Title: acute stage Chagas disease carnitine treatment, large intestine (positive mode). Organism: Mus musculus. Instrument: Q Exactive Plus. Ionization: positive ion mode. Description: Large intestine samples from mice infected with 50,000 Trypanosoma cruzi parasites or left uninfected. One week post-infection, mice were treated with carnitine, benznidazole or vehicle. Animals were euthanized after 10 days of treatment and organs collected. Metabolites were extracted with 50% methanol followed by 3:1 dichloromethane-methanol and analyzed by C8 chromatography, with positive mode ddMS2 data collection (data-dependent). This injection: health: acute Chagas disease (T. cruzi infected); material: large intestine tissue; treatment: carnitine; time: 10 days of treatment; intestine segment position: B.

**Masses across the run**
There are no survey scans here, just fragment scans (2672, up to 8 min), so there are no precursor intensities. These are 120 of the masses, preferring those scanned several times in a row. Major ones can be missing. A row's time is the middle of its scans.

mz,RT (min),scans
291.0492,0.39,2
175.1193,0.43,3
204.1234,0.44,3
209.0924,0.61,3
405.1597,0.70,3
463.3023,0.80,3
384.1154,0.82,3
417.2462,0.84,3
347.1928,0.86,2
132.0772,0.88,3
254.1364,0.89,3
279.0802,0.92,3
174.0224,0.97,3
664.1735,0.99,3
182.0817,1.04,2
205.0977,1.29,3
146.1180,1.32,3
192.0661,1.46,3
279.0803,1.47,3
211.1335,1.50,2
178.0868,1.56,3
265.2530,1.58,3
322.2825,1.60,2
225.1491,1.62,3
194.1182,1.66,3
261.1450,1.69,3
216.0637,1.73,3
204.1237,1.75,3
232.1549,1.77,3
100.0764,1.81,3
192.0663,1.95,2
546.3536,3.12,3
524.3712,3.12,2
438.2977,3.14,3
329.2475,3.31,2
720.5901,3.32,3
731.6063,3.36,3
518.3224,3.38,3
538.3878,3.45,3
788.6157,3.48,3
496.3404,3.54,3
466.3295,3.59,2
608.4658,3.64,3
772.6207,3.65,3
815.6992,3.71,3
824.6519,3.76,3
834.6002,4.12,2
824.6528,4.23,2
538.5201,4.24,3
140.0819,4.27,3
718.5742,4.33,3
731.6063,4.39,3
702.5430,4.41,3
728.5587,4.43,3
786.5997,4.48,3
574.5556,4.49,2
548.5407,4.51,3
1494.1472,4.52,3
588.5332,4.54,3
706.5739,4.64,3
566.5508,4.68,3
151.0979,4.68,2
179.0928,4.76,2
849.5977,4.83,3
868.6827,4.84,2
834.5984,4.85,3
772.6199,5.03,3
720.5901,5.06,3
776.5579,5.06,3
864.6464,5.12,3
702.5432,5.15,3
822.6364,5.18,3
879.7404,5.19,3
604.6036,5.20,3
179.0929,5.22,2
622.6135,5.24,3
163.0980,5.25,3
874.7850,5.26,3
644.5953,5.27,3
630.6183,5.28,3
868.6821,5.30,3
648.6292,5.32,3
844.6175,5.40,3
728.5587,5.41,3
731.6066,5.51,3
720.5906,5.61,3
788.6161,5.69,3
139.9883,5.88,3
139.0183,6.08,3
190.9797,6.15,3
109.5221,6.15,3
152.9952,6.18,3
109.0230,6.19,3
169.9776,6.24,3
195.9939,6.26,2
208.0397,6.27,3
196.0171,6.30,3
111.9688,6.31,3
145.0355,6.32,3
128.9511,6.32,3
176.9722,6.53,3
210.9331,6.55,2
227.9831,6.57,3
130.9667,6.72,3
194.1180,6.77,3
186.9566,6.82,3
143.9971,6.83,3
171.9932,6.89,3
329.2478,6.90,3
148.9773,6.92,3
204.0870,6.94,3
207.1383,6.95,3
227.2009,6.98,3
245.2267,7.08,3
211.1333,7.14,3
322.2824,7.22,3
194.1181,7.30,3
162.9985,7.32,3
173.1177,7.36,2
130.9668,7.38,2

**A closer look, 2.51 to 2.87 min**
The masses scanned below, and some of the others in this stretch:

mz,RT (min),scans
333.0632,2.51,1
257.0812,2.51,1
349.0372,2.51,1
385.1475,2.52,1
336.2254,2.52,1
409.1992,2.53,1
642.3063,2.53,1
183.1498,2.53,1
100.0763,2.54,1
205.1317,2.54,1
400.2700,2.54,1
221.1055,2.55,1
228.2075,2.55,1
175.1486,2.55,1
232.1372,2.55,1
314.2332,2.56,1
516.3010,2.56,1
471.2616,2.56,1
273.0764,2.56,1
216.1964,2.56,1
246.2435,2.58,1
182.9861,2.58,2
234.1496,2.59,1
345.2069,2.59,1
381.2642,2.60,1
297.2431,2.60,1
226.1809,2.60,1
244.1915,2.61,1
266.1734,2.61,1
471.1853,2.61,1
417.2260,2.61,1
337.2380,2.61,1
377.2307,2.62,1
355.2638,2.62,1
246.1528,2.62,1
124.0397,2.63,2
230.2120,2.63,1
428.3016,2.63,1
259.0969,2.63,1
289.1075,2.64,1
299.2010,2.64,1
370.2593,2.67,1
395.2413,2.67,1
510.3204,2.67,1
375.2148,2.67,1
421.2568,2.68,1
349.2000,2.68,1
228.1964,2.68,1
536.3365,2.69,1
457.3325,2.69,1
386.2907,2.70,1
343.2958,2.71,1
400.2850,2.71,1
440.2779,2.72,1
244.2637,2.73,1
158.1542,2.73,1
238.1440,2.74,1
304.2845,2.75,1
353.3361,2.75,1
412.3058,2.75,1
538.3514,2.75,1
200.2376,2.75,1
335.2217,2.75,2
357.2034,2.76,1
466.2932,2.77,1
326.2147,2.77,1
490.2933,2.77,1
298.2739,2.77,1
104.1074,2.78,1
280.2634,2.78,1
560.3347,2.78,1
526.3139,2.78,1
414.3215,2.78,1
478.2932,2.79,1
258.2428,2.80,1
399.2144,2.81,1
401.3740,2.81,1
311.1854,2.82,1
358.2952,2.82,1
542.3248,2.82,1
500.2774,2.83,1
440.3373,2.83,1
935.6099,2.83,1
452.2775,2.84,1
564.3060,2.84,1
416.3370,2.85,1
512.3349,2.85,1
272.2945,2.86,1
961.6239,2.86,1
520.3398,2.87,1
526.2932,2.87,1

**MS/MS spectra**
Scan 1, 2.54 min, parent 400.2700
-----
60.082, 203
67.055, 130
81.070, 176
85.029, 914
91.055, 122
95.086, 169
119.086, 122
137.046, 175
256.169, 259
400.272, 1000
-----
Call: Fragments are those of a acylcarnitine. Mass fits CAR 14:2;O2, C21H37NO6, as [M+H]+. The places of the oxygens and of any double bond are not determined.
Peak assignments:
  60.082 = C3H10N+
  67.055 = C5H7+
  81.070 = C6H9+
  85.029 = C4H5O2+
  91.055 = C7H7+
  95.086 = C7H11+
  119.086 = C9H11+
  400.272 = precursor

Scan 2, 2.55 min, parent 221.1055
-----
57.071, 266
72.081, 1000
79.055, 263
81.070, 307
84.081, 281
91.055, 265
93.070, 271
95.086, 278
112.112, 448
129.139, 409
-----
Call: Ion formula C10H18KN2O+; adduct and structure open. Another ion of the same compound would help confirm this.
Peak assignments:
  57.071 = C4H9+ (C6H9KN2O lost)
  72.081 = C4H10N+ (C6H8KNO lost)
  79.055 = C6H7+ (C4H11KN2O lost)
  81.070 = C6H9+ (C4H9KN2O lost)
  84.081 = C5H10N+ (C5H8KNO lost)
  91.055 = C7H7+
  93.070 = C7H9+ (C3H9KN2O lost)
  95.086 = C7H11+ (C3H7KN2O lost)
  112.112 = C7H14N+ (C3H4KNO lost)
  129.139 = C7H17N2+ (C3HKO lost)

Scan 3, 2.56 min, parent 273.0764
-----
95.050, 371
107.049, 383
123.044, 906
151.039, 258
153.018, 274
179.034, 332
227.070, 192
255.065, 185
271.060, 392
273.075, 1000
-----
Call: Level 3: related to the [M+H]+ ion of Dihydrodaidzein, O=C1c2ccc(O)cc2OCC1c1ccc(O)cc1, with +O (+15.9949 Da). Likely C15H12O5, observed as [M+H]+. The scaffold is a hypothesis.
Peak assignments:
  95.050 = C6H7O+ (C9H6O4 lost)
  107.049 = C7H7O+ (C8H6O4 lost)
  123.044 = C7H7O2+ (C8H6O3 lost)
  151.039 = C8H7O3+ (C7H6O2 lost)
  153.018 = C7H5O4+ (C8H8O lost)
  179.034 = C9H7O4+ (C6H6O lost)
  227.070 = C14H11O3+ (CH2O2 lost)
  255.065 = C15H11O4+ (H2O lost)
  273.075 = precursor

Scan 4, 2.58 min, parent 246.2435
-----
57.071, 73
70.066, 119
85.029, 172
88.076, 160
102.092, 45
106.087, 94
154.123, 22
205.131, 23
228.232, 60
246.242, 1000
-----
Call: Ion formula C14H32NO2+; adduct and structure open. Class: Fatty Acyls.
Peak assignments:
  57.071 = C4H9+ (C10H23NO2 lost)
  228.232 = C14H30NO+ (H2O lost)
  246.242 = precursor

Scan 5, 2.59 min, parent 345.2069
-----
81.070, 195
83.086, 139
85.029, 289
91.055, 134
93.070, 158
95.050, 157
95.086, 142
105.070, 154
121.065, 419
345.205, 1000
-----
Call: Low-mass fragments fit 105.070 C8H9+, 95.086 C7H11+, 95.050 C6H7O+, 93.070 C7H9+, 91.055 C7H7+, 85.029 C4H5O2+, 83.086 C6H11+, 81.070 C6H9+. Commonly read as 91.055 (benzyl or tropylium), though other structures fit. No confident formula. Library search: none.

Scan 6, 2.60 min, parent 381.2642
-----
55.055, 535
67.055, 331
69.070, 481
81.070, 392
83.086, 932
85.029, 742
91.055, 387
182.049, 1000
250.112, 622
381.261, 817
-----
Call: Low-mass fragments fit 91.055 C7H7+, 85.029 C4H5O2+, 83.086 C6H11+, 81.070 C6H9+, 69.070 C5H9+, 67.055 C5H7+, 55.055 C4H7+. Commonly read as 91.055 (benzyl or tropylium), though other structures fit. No confident formula. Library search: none.

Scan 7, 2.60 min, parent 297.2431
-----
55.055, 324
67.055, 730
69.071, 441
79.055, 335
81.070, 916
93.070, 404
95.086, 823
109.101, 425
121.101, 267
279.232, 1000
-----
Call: Tentatively the lipid FA 18:1;O2 (C18H34O4, [M+H-H2O]+).
Peak assignments:
  55.055 = C4H7+
  67.055 = C5H7+
  69.071 = C5H9+
  79.055 = C6H7+
  81.070 = C6H9+
  93.070 = C7H9+
  95.086 = C7H11+
  109.101 = C8H13+ (C10H20O3 lost)
  121.101 = C9H13+ (C9H20O3 lost)
  279.232 = C18H31O2+ (H2O lost)

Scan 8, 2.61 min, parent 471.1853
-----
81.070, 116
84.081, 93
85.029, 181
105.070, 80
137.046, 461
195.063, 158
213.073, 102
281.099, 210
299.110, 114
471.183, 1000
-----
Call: Low-mass fragments fit 105.070 C8H9+, 85.029 C4H5O2+, 84.081 C5H10N+, 81.070 C6H9+. Commonly read as 84.081 (lysine or pipecolate immonium), though other structures fit. No confident formula. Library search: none.

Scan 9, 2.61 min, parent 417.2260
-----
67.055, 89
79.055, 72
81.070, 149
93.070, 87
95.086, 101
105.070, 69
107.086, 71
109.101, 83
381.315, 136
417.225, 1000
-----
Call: Low-mass fragments fit 109.101 C8H13+, 107.086 C8H11+, 105.070 C8H9+, 95.086 C7H11+, 93.070 C7H9+, 81.070 C6H9+, 79.055 C6H7+, 67.055 C5H7+. No confident formula. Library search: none.

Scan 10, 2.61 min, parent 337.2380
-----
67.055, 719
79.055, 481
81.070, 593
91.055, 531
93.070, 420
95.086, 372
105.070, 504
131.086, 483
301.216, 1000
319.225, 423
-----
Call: Ion formula C20H33O4+; adduct and structure open.
Peak assignments:
  67.055 = C5H7+
  79.055 = C6H7+
  81.070 = C6H9+
  91.055 = C7H7+
  93.070 = C7H9+
  95.086 = C7H11+
  105.070 = C8H9+
  131.086 = C10H11+
  301.216 = C20H29O2+ (2 H2O lost)

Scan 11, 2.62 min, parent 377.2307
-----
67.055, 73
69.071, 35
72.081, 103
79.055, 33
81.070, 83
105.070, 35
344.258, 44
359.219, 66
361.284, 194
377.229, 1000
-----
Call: Low-mass fragments fit 105.070 C8H9+, 81.070 C6H9+, 79.055 C6H7+, 72.081 C4H10N+, 69.071 C5H9+, 67.055 C5H7+. No confident formula. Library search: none.

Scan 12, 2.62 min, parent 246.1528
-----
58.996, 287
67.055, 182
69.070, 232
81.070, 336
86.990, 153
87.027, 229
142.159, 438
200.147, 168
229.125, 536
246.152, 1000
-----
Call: Tentatively 2-octyl-1,3-thiazolidine-4-carboxylic acid, CCCCCCCCC1NC(C(=O)O)CS1 (C12H23NO2S, [M+H]+). Class: Carboxylic acids and derivatives.
Ranked candidates for C12H23NO2S [M+H]+:
  2-octyl-1,3-thiazolidine-4-carboxylic acid, CCCCCCCCC1NC(C(=O)O)CS1, p=70%
  other, p=30%
Peak assignments:
  58.996 = C2H3S+ (C10H21NO2 lost)
  67.055 = C5H7+ (C7H17NO2S lost)
  69.070 = C5H9+ (C7H15NO2S lost)
  81.070 = C6H9+ (C6H15NO2S lost)
  86.990 = C3H3OS+ (C9H21NO lost)
  87.027 = C4H7S+ (C8H17NO2 lost)
  142.159 = C9H20N+ (C3H4O2S lost)
  200.147 = C11H22NS+ (CH2O2 lost)
  229.125 = C12H21O2S+ (NH3 lost)
  246.152 = precursor

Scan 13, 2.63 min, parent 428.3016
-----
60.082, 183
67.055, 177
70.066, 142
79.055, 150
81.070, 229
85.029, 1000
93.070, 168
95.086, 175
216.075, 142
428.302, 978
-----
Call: acylcarnitine; CAR 16:2;O2; C23H41NO6; [M+H]+.
Peak assignments:
  60.082 = C3H10N+
  67.055 = C5H7+
  70.066 = C4H8N+
  79.055 = C6H7+
  81.070 = C6H9+
  85.029 = C4H5O2+
  93.070 = C7H9+
  95.086 = C7H11+
  428.302 = precursor

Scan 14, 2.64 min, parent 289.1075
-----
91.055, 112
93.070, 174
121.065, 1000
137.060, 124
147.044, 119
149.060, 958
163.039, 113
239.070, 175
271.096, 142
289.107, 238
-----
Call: Ion C16H17O5+, likely [M+H]+ of C16H16O5; structure open.
Peak assignments:
  91.055 = C7H7+ (C9H10O5 lost)
  93.070 = C7H9+ (C9H8O5 lost)
  121.065 = C8H9O+ (C8H8O4 lost)
  137.060 = C8H9O2+ (C8H8O3 lost)
  147.044 = C9H7O2+ (C7H10O3 lost)
  149.060 = C9H9O2+ (C7H8O3 lost)
  163.039 = C9H7O3+ (C7H10O2 lost)
  239.070 = C15H11O3+
  271.096 = C16H15O4+ (H2O lost)
  289.107 = precursor

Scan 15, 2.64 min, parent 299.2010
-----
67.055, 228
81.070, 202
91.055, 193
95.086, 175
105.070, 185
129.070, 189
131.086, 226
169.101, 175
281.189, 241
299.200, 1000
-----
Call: Ion formula C20H27O2+; adduct and structure open.
Peak assignments:
  67.055 = C5H7+
  81.070 = C6H9+
  91.055 = C7H7+
  95.086 = C7H11+
  105.070 = C8H9+ (C12H18O2 lost)
  129.070 = C10H9+ (C10H18O2 lost)
  131.086 = C10H11+ (C10H16O2 lost)
  169.101 = C13H13+ (C7H14O2 lost)
  281.189 = C20H25O+ (H2O lost)
  299.200 = precursor

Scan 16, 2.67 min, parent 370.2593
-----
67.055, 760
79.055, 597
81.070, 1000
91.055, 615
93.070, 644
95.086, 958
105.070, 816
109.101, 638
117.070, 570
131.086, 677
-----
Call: Ion formula C20H36NO5+; adduct and structure open.
Peak assignments:
  67.055 = C5H7+
  79.055 = C6H7+
  81.070 = C6H9+
  91.055 = C7H7+
  93.070 = C7H9+
  95.086 = C7H11+
  105.070 = C8H9+
  109.101 = C8H13+
  117.070 = C9H9+
  131.086 = C10H11+

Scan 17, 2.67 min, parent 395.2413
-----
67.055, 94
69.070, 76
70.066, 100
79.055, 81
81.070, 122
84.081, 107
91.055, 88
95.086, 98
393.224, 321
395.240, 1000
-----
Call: Low-mass fragments fit 95.086 C7H11+, 91.055 C7H7+, 84.081 C5H10N+, 81.070 C6H9+, 79.055 C6H7+, 70.066 C4H8N+, 69.070 C5H9+, 67.055 C5H7+. Commonly read as 91.055 (benzyl or tropylium), 84.081 (lysine or pipecolate immonium), 70.066 (proline immonium), though other structures fit. No confident formula. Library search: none.

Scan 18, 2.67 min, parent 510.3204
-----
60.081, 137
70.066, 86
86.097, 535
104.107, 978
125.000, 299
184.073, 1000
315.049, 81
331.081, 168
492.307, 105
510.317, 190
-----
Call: Tentatively the lipid LPC 16:1;O (C24H48NO8P, [M+H]+).
Peak assignments:
  60.081 = C3H10N+
  70.066 = C4H8N+
  86.097 = C5H12N+
  104.107 = C5H14NO+
  125.000 = C2H6O4P+
  184.073 = C5H15NO4P+
  510.317 = precursor

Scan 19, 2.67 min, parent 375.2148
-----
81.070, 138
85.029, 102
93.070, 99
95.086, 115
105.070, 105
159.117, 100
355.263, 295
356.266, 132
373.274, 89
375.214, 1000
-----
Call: Best ion formula, uncertain: C20H32NaO5+.
Peak assignments:
  81.070 = C6H9+
  85.029 = C4H5O2+
  93.070 = C7H9+
  95.086 = C7H11+
  105.070 = C8H9+
  159.117 = C12H15+
  375.214 = precursor

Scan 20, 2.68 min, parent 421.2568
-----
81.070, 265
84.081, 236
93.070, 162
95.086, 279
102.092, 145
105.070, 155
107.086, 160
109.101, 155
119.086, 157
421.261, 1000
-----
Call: Low-mass fragments fit 119.086 C9H11+, 109.101 C8H13+, 107.086 C8H11+, 105.070 C8H9+, 102.092 C5H12NO+, 95.086 C7H11+, 93.070 C7H9+, 84.081 C5H10N+, 81.070 C6H9+. Commonly read as 84.081 (lysine or pipecolate immonium), though other structures fit. No confident formula. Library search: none.

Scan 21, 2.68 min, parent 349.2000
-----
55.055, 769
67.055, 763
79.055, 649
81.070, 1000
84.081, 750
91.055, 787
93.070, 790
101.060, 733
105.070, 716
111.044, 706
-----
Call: Low-mass fragments fit 105.070 C8H9+, 101.060 C5H9O2+, 93.070 C7H9+, 91.055 C7H7+, 84.081 C5H10N+, 81.070 C6H9+, 79.055 C6H7+, 67.055 C5H7+, 55.055 C4H7+. Commonly read as 91.055 (benzyl or tropylium), 84.081 (lysine or pipecolate immonium), though other structures fit. No confident formula. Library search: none.

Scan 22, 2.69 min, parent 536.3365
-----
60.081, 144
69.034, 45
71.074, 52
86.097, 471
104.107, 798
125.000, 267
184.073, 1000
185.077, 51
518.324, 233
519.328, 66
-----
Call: Ion C26H51NO8P+, likely [M+H]+ of C26H50NO8P; structure open. Class: Glycerophospholipids.
Peak assignments:
  60.081 = C3H10N+
  69.034 = C4H5O+
  86.097 = C5H12N+
  104.107 = C5H14NO+
  125.000 = C2H6O4P+
  184.073 = C5H15NO4P+
  518.324 = C26H49NO7P+ (H2O lost)

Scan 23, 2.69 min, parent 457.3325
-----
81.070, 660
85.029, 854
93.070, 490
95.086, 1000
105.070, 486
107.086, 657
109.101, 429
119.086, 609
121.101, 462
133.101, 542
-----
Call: Low-mass fragments fit 133.101 C10H13+, 121.101 C9H13+, 119.086 C9H11+, 109.101 C8H13+, 107.086 C8H11+, 105.070 C8H9+, 95.086 C7H11+, 93.070 C7H9+, 85.029 C4H5O2+, 81.070 C6H9+. No confident formula. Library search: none.

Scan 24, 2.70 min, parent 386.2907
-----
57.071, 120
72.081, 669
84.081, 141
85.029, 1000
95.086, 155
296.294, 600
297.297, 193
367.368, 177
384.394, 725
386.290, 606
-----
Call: Lipid: CAR 14:1;O (C21H39NO5, [M+H]+).
Peak assignments:
  57.071 = C4H9+
  72.081 = C4H10N+
  84.081 = C5H10N+
  85.029 = C4H5O2+
  95.086 = C7H11+
  296.294 = C19H38NO+ (C2H2O4 lost)
  386.290 = precursor

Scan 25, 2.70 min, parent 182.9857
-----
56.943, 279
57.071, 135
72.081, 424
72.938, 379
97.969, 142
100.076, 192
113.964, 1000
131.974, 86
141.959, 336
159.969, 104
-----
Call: Likely iron adduct ion: FeC5H7N2O2+.

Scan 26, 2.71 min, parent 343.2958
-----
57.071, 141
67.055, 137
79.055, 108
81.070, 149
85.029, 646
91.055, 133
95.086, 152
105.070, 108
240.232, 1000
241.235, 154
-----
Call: Ion formula C19H39N2O3+; adduct and structure open.
Peak assignments:
  57.071 = C4H9+
  67.055 = C5H7+
  79.055 = C6H7+
  81.070 = C6H9+
  85.029 = C4H5O2+
  91.055 = C7H7+
  95.086 = C7H11+
  105.070 = C8H9+
  240.232 = C15H30NO+ (C4H9NO2 lost)

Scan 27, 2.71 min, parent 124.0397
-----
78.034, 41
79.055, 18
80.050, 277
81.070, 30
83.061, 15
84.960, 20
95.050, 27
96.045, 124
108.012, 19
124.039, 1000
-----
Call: Tentatively nicotinic acid, O=C(O)c1cccnc1 (C6H5NO2, [M+H]+). Class: Pyridines and derivatives.
Ranked candidates for C6H5NO2 [M+H]+:
  nicotinic acid, O=C(O)c1cccnc1, p=66%
  other, p=34%
Peak assignments:
  78.034 = C5H4N+ (CH2O2 lost)
  80.050 = C5H6N+ (CO2 lost)
  96.045 = C5H6NO+ (CO lost)
  124.039 = precursor

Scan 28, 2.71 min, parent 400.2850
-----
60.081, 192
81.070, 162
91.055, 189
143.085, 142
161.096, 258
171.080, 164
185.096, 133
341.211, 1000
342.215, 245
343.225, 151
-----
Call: Best ion formula, uncertain: C25H38NO3+.
Peak assignments:
  60.081 = C3H10N+
  81.070 = C6H9+
  91.055 = C7H7+
  143.085 = C11H11+
  161.096 = C11H13O+
  171.080 = C12H11O+
  185.096 = C13H13O+
  341.211 = C22H29O3+ (C3H9N lost)

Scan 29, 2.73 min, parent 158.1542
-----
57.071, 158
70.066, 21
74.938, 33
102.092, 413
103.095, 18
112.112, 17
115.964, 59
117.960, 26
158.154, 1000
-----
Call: Ion C9H20NO+, likely [M+H]+ of C9H19NO; structure open.
Peak assignments:
  57.071 = C4H9+ (C5H11NO lost)
  70.066 = C4H8N+ (C5H12O lost)
  102.092 = C5H12NO+ (C4H8 lost)
  112.112 = C7H14N+ (C2H6O lost)
  158.154 = precursor

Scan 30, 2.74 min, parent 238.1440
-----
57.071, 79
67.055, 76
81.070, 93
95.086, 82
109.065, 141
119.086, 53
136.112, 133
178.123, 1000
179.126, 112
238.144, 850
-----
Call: Ion C13H20NO3+, likely [M+H]+ of C13H19NO3; structure open.
Peak assignments:
  57.071 = C4H9+ (C9H11NO3 lost)
  67.055 = C5H7+ (C8H13NO3 lost)
  81.070 = C6H9+ (C7H11NO3 lost)
  95.086 = C7H11+ (C6H9NO3 lost)
  109.065 = C7H9O+ (C6H11NO2 lost)
  119.086 = C9H11+ (C4H9NO3 lost)
  136.112 = C9H14N+ (C4H6O3 lost)
  178.123 = C11H16NO+ (C2H4O2 lost)
  238.144 = precursor

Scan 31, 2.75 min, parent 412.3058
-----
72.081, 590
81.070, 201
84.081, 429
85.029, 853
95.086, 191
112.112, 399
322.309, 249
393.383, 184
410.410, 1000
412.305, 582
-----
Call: Level 3: CAR 16:2;O | C23H41NO5 | [M+H]+.
Peak assignments:
  72.081 = C4H10N+
  81.070 = C6H9+
  84.081 = C5H10N+
  85.029 = C4H5O2+
  95.086 = C7H11+
  112.112 = C7H14N+
  412.305 = precursor

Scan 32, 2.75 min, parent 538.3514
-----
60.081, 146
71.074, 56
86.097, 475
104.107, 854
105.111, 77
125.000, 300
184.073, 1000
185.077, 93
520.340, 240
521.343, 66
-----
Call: Ion C26H53NO8P+, likely [M+H]+ of C26H52NO8P; structure open. Class: Glycerophospholipids.
Peak assignments:
  60.081 = C3H10N+
  86.097 = C5H12N+
  104.107 = C5H14NO+
  125.000 = C2H6O4P+
  184.073 = C5H15NO4P+
  520.340 = C26H51NO7P+ (H2O lost)

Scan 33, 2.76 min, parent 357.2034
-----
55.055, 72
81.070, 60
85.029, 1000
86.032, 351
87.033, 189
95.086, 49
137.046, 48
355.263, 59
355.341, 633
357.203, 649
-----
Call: Ion formula C20H30NaO4+; adduct and structure open. Another ion of the same compound would help confirm this.

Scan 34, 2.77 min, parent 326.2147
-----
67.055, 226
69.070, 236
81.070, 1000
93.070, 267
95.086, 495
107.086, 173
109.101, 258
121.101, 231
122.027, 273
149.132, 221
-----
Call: Tentatively S-farnesylcysteine, CC(C)=CCCC(C)=CCCC(C)=CCSCC(N)C(=O)O (C18H31NO2S, [M+H]+). Class: Prenol lipids.
Ranked candidates for C18H31NO2S [M+H]+:
  S-farnesylcysteine, CC(C)=CCCC(C)=CCCC(C)=CCSCC(N)C(=O)O, p=68%
  CC(C)=CCCC(C)=CCCC(C)=CCNC(CS)C(=O)O, p=8%
  other, p=24%
Peak assignments:
  67.055 = C5H7+
  69.070 = C5H9+
  81.070 = C6H9+
  93.070 = C7H9+
  95.086 = C7H11+
  107.086 = C8H11+
  109.101 = C8H13+
  121.101 = C9H13+
  122.027 = C3H8NO2S+
  149.132 = C11H17+ (C7H15NO2S lost)

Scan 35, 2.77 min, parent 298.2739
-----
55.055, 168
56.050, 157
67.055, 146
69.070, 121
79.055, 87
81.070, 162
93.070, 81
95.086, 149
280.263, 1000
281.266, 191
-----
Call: Tentatively the lipid SPB 18:2;O2 (C18H35NO2, [M+H]+). A better scan would help confirm this.
Peak assignments:
  55.055 = C4H7+
  56.050 = C3H6N+
  67.055 = C5H7+
  69.070 = C5H9+
  79.055 = C6H7+
  81.070 = C6H9+
  93.070 = C7H9+
  95.086 = C7H11+
  280.263 = C18H34NO+ (H2O lost)

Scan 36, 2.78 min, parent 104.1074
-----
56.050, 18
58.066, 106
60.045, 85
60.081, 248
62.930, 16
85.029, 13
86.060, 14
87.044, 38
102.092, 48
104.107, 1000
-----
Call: Best ion formula, uncertain: C5H14NO+. May be an in-source fragment.
Peak assignments:
  56.050 = C3H6N+
  58.066 = C3H8N+ (C2H6O lost)
  60.045 = C2H6NO+ (C3H8 lost)
  60.081 = C3H10N+ (C2H4O lost)
  104.107 = precursor

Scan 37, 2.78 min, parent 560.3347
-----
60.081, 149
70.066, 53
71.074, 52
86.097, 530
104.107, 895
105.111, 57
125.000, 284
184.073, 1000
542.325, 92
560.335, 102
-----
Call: Elutes with scan 32, and together they fit one molecule, C26H52NO8P, as [M+H]+ there and [M+Na]+ here. The ion is then C26H52NNaO8P+.
Peak assignments:
  60.081 = C3H10N+
  70.066 = C4H8N+
  86.097 = C5H12N+
  104.107 = C5H14NO+
  542.325 = C26H50NNaO7P+ (H2O lost)
  560.335 = precursor

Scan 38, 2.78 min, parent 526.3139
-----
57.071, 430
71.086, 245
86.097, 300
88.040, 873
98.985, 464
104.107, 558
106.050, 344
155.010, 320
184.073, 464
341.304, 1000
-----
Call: Tentatively the lipid LPS 18:0 (C24H48NO9P, [M+H]+). A better scan would help confirm this.
Peak assignments:
  57.071 = C4H9+
  71.086 = C5H11+
  86.097 = C5H12N+
  88.040 = C3H6NO2+
  98.985 = H4O4P+
  104.107 = C5H14NO+
  106.050 = C3H8NO3+
  155.010 = C3H8O5P+
  184.073 = C5H15NO4P+
  341.304 = C21H41O3+ (C3H8NO6P lost)

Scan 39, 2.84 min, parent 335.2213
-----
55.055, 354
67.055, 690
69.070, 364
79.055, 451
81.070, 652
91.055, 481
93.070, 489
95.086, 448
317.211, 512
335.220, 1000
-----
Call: Precursor loses H2O to 317.211. Low-mass fragments fit 95.086 C7H11+, 93.070 C7H9+, 91.055 C7H7+, 81.070 C6H9+, 79.055 C6H7+, 69.070 C5H9+, 67.055 C5H7+, 55.055 C4H7+. Commonly read as 91.055 (benzyl or tropylium), though other structures fit. No confident formula. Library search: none.

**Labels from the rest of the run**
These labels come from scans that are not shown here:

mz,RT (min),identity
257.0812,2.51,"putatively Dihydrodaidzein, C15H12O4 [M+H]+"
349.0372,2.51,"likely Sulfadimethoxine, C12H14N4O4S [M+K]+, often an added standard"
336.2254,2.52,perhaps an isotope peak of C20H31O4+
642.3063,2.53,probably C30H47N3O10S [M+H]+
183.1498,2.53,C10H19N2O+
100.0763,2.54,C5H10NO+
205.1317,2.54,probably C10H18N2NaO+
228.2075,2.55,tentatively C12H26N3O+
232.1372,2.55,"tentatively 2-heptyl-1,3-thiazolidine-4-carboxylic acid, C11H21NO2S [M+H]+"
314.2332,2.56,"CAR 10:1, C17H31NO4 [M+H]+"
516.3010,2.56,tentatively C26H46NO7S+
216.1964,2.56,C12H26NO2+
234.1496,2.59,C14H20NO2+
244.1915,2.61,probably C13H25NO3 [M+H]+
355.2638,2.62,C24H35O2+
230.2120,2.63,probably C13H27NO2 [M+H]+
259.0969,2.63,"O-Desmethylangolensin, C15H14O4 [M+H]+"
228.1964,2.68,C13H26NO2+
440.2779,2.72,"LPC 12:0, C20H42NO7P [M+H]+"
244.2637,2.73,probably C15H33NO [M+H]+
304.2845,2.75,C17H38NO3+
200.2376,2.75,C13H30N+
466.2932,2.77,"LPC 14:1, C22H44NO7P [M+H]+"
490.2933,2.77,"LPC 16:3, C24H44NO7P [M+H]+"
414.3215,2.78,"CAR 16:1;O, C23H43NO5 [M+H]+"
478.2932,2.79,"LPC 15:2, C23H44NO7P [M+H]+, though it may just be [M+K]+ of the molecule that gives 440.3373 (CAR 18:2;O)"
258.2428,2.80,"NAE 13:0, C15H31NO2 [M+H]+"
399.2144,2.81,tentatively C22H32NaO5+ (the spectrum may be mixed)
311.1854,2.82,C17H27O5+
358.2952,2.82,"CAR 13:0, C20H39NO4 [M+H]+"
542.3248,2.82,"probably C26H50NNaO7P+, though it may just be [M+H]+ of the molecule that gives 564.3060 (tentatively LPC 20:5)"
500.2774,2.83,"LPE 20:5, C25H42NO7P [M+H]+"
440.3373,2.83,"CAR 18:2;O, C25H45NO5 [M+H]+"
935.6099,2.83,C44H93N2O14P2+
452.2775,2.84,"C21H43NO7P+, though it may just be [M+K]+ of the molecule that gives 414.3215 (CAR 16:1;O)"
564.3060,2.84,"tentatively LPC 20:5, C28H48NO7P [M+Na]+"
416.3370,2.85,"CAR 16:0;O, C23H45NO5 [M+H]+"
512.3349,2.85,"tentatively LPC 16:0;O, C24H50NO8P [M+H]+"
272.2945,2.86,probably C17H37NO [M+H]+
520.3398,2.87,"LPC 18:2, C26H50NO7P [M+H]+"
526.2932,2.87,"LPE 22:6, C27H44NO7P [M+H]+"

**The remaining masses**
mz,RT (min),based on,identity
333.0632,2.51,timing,"probably [M+Na]+ of the molecule that gives 349.0372 (likely Sulfadimethoxine), often an added standard"
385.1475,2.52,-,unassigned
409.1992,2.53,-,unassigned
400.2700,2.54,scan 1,"CAR 14:2;O2, C21H37NO6 [M+H]+"
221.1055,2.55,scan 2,probably C10H18KN2O+
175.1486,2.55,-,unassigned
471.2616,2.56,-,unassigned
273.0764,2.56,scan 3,probably C15H12O5 [M+H]+
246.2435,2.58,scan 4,C14H32NO2+
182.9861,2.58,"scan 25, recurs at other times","probably an iron adduct ion (perhaps background, or a peak's tail)"
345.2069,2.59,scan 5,unassigned
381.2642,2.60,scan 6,unassigned
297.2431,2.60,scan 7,"tentatively FA 18:1;O2, C18H34O4 [M+H-H2O]+"
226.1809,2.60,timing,probably [M+H-H2O]+ of the molecule that gives 244.1915 (C13H25NO3)
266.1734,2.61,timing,probably [M+Na]+ of the molecule that gives 244.1915 (C13H25NO3)
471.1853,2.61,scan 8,unassigned
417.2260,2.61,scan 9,unassigned
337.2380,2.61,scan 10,C20H33O4+
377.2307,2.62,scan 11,unassigned
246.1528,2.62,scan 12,"tentatively 2-octyl-1,3-thiazolidine-4-carboxylic acid, C12H23NO2S [M+H]+"
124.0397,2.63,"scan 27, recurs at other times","tentatively nicotinic acid, C6H5NO2 [M+H]+ (perhaps background, or a peak's tail)"
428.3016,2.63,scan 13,"CAR 16:2;O2, C23H41NO6 [M+H]+"
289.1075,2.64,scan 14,probably C16H16O5 [M+H]+
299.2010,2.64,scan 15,C20H27O2+
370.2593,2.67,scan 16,C20H36NO5+
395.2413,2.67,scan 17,unassigned
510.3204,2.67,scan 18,"tentatively LPC 16:1;O, C24H48NO8P [M+H]+"
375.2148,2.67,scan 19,tentatively C20H32NaO5+
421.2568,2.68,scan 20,unassigned
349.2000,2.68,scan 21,unassigned
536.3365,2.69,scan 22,probably C26H50NO8P [M+H]+
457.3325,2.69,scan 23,unassigned
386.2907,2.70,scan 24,"CAR 14:1;O, C21H39NO5 [M+H]+"
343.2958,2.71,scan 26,C19H39N2O3+
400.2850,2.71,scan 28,tentatively C25H38NO3+
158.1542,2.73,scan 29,probably C9H19NO [M+H]+
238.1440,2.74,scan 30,probably C13H19NO3 [M+H]+
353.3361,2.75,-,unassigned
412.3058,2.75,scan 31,"CAR 16:2;O, C23H41NO5 [M+H]+"
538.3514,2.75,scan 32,probably C26H52NO8P [M+H]+
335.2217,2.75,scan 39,unassigned
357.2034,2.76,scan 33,probably C20H30NaO4+
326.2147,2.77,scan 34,"tentatively S-farnesylcysteine, C18H31NO2S [M+H]+"
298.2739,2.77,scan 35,"tentatively SPB 18:2;O2, C18H35NO2 [M+H]+"
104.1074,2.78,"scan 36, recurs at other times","tentatively C5H14NO+ (perhaps background, or a peak's tail)"
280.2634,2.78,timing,probably [M+H-H2O]+ of the molecule that gives 298.2739 (tentatively SPB 18:2;O2)
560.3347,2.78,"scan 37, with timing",probably [M+Na]+ of the molecule that gives 538.3514 (C26H52NO8P)
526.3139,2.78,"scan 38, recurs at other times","tentatively LPS 18:0, C24H48NO9P [M+H]+ (perhaps background, or a peak's tail)"
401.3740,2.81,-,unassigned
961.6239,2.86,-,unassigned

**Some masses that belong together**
- At 2.51 min, 2 masses probably come from one molecule, likely Sulfadimethoxine (C12H14N4O4S), often an added standard: 349.0372 [M+K]+ and 333.0632 [M+Na]+.
- At 2.61 min, 3 masses probably come from one molecule, C13H25NO3: 244.1915 [M+H]+, 266.1734 [M+Na]+ and 226.1809 [M+H-H2O]+.
- At 2.75 min, 2 masses probably come from one molecule, C26H52NO8P: 538.3514 [M+H]+ and 560.3347 [M+Na]+.
- At 2.77 min, 2 masses probably come from one molecule, tentatively SPB 18:2;O2 (C18H35NO2): 298.2739 [M+H]+ and 280.2634 [M+H-H2O]+.